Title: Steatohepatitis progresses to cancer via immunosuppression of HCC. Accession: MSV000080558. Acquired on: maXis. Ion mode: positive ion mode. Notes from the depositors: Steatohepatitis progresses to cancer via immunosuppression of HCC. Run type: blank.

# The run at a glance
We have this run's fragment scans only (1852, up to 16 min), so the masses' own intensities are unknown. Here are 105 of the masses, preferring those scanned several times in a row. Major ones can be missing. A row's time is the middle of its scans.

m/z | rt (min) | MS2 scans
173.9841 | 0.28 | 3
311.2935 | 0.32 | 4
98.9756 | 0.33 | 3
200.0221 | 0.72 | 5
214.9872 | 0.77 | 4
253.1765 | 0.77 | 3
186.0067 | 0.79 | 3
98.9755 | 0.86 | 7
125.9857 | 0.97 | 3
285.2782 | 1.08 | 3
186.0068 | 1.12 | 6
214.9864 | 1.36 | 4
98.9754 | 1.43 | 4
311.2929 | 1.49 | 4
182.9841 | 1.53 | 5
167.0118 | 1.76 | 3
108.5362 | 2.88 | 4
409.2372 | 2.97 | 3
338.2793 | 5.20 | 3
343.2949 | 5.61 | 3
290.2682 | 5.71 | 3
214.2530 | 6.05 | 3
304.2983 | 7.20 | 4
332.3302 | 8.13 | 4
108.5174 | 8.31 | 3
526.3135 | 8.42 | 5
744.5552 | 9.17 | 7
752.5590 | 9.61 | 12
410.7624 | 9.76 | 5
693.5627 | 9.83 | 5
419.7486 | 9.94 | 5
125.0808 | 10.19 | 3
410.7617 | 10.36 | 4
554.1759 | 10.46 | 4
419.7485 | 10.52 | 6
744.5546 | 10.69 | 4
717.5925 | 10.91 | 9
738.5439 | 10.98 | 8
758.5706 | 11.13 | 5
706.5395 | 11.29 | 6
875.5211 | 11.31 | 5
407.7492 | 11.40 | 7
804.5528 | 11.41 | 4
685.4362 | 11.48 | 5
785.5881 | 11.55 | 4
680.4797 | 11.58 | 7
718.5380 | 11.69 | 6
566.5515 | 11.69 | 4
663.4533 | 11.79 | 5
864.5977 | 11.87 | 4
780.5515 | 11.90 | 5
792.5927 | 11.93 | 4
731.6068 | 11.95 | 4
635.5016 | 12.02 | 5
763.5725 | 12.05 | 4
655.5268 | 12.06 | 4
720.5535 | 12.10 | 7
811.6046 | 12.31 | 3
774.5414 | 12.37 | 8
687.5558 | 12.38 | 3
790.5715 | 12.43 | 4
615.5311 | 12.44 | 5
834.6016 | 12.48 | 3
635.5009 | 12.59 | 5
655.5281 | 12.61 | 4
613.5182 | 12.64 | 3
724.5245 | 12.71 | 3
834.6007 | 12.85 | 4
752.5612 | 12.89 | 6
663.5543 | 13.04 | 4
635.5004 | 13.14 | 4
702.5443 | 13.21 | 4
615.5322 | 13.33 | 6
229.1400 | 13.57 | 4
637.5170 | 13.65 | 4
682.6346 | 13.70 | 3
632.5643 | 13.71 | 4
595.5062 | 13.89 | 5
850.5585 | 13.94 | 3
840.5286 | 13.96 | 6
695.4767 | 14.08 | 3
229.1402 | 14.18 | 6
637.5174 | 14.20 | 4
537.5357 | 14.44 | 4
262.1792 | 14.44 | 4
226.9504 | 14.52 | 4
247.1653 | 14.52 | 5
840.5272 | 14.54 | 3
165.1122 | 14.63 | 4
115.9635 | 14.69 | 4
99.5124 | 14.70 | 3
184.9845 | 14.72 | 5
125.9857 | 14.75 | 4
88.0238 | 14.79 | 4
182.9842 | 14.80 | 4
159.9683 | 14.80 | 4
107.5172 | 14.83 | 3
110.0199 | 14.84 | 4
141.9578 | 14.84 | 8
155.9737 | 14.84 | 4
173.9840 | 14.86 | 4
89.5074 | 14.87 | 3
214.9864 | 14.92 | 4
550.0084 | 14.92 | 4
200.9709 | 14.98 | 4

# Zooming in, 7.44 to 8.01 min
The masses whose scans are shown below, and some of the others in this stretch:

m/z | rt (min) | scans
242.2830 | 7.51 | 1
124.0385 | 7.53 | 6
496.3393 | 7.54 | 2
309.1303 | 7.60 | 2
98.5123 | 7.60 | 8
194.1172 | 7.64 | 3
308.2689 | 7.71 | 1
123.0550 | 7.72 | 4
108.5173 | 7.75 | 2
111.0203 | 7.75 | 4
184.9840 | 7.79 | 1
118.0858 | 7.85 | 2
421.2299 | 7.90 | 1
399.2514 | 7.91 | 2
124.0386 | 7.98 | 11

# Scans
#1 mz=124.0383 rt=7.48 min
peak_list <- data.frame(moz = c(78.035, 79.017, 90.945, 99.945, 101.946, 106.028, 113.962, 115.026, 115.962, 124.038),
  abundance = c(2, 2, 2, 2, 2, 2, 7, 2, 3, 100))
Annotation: The ion is C6H6NO2+. This scan alone may not settle the call.

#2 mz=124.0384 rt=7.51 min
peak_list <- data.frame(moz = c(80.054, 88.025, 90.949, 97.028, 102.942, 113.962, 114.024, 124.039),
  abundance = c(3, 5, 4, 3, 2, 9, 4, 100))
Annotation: The ion is C6H6NO2+. This scan alone may not settle the call.

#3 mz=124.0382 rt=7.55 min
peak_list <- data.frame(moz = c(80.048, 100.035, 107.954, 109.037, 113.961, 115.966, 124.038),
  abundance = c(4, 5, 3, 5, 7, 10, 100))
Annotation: Ion formula probably C6H6NO2+. This scan alone may not settle the call.

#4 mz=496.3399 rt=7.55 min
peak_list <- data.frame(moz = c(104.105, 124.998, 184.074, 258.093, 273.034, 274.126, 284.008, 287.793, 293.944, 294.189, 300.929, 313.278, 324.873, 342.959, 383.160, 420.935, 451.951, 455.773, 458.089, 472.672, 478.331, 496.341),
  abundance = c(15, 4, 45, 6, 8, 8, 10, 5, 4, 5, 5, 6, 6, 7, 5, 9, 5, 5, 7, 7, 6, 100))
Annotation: The ion is C24H51NO7P+.

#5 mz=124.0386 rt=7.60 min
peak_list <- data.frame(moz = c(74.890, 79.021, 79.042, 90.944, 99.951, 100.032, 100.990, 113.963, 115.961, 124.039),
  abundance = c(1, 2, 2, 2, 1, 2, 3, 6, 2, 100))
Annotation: Ion formula probably C6H6NO2+. This scan alone may not settle the call.

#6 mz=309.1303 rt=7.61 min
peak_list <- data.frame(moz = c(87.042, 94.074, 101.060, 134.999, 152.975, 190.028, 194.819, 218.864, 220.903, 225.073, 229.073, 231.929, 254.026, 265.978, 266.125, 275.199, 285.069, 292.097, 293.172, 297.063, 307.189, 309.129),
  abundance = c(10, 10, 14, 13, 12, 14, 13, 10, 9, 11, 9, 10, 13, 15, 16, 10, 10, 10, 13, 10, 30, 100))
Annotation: Neutral losses: HNCO to 266.125. No formula scored well. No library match.

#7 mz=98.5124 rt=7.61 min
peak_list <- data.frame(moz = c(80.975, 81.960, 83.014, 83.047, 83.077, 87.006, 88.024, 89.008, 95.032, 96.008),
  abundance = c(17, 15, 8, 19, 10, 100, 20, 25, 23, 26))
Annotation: No formula scored well. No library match.

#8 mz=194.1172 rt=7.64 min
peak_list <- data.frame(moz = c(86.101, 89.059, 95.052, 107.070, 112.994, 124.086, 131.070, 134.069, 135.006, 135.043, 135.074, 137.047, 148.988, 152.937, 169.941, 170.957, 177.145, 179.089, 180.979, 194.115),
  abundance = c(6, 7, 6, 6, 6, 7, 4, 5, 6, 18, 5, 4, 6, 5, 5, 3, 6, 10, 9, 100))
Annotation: Neutral losses: C3H9N to 135.043. No formula scored well. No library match.

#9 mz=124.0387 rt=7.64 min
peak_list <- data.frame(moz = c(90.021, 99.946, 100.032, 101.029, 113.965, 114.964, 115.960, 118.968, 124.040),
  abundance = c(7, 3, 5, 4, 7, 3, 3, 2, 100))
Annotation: Ion formula probably C6H6NO2+. This scan alone may not settle the call.

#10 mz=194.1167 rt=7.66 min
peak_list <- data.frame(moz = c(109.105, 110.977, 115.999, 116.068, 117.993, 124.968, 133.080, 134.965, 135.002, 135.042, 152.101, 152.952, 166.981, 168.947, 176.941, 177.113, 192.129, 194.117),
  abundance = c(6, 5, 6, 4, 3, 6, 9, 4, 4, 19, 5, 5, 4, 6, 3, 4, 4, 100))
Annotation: The ion is C11H16NO2+. This scan alone may not settle the call.

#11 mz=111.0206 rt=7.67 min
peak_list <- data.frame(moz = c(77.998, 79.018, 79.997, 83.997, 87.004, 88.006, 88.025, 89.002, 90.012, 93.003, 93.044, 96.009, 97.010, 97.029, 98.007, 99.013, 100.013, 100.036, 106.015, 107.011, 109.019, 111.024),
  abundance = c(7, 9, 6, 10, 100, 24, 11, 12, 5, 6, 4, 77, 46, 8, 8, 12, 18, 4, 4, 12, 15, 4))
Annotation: No formula scored well. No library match.

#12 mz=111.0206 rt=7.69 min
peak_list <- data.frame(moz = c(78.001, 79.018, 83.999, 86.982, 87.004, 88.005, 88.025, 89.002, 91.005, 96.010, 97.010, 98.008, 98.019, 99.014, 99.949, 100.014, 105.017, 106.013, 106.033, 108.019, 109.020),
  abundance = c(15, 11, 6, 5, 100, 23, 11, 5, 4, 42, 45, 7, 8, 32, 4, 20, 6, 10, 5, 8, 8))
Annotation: No formula scored well. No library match.

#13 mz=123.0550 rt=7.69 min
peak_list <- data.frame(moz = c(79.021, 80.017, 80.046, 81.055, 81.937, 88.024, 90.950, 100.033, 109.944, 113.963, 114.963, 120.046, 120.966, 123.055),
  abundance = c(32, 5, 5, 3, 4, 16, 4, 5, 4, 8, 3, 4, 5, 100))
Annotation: Ion formula probably C6H7N2O+. This scan alone may not settle the call.

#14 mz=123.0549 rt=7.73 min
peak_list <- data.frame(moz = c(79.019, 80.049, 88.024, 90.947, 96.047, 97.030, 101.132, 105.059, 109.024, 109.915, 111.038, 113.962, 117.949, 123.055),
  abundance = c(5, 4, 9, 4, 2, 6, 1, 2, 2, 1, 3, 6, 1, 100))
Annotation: Ion formula probably C6H7N2O+. This scan alone may not settle the call.

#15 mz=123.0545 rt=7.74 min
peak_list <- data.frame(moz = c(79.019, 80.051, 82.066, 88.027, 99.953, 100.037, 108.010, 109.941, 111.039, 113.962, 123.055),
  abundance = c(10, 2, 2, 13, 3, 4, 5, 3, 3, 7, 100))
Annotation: Ion formula probably C6H7N2O+. This scan alone may not settle the call.

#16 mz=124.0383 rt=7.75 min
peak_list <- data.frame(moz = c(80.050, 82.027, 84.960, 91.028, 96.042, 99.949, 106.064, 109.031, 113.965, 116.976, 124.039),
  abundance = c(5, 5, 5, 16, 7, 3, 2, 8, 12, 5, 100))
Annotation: The ion is C6H6NO2+. This scan alone may not settle the call.

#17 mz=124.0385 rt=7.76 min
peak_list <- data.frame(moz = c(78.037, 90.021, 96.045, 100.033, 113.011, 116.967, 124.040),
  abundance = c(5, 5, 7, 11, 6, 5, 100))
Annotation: Ion formula probably C6H6NO2+. This scan alone may not settle the call.

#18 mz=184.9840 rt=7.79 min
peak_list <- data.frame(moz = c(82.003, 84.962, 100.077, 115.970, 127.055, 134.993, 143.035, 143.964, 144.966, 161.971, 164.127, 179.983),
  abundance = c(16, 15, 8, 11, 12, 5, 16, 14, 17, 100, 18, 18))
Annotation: No formula scored well. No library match.

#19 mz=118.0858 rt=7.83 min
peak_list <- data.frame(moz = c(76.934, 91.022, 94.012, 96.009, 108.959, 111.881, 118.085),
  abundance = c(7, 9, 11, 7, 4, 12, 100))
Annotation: Ion formula probably C5H12NO2+.

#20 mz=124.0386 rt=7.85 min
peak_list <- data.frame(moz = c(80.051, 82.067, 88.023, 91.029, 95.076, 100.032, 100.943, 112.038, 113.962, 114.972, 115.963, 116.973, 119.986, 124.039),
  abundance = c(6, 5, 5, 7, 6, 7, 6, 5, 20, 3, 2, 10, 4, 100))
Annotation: The ion is C6H6NO2+. This scan alone may not settle the call.

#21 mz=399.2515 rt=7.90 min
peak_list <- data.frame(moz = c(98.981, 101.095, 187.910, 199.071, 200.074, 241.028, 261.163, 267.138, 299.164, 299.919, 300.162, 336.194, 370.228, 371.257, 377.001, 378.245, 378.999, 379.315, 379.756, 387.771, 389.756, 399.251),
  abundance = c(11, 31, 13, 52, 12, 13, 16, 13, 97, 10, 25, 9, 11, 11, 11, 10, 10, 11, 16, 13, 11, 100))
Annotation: Tentatively Tri(butoxyethyl)phosphate, CCCCOCCOP(=O)(OCCOCCCC)OCCOCCCC (C18H39O7P, [M+H]+).

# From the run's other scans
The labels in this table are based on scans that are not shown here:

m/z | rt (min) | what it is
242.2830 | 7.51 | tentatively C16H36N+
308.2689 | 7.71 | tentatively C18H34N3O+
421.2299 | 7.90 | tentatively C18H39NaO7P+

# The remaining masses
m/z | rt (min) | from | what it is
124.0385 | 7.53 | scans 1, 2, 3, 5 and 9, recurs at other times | probably C6H6NO2+ (perhaps background, or a peak's tail)
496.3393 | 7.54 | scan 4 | probably C24H51NO7P+
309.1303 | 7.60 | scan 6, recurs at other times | unlabelled (perhaps background, or a peak's tail)
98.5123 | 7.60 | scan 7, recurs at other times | unlabelled (perhaps background, or a peak's tail)
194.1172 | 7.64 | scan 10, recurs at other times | probably C11H16NO2+ (perhaps background, or a peak's tail)
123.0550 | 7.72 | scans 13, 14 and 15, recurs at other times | tentatively C6H7N2O+ (perhaps background, or a peak's tail)
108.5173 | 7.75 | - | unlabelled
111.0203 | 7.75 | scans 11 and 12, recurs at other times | unlabelled (perhaps background, or a peak's tail)
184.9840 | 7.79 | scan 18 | unlabelled
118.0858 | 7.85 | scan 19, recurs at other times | tentatively C5H12NO2+ (perhaps background, or a peak's tail)
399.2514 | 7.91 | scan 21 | tentatively Tri(butoxyethyl)phosphate, C18H39O7P [M+H]+, usually a lab contaminant
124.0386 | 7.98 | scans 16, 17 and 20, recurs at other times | probably C6H6NO2+ (perhaps background, or a peak's tail)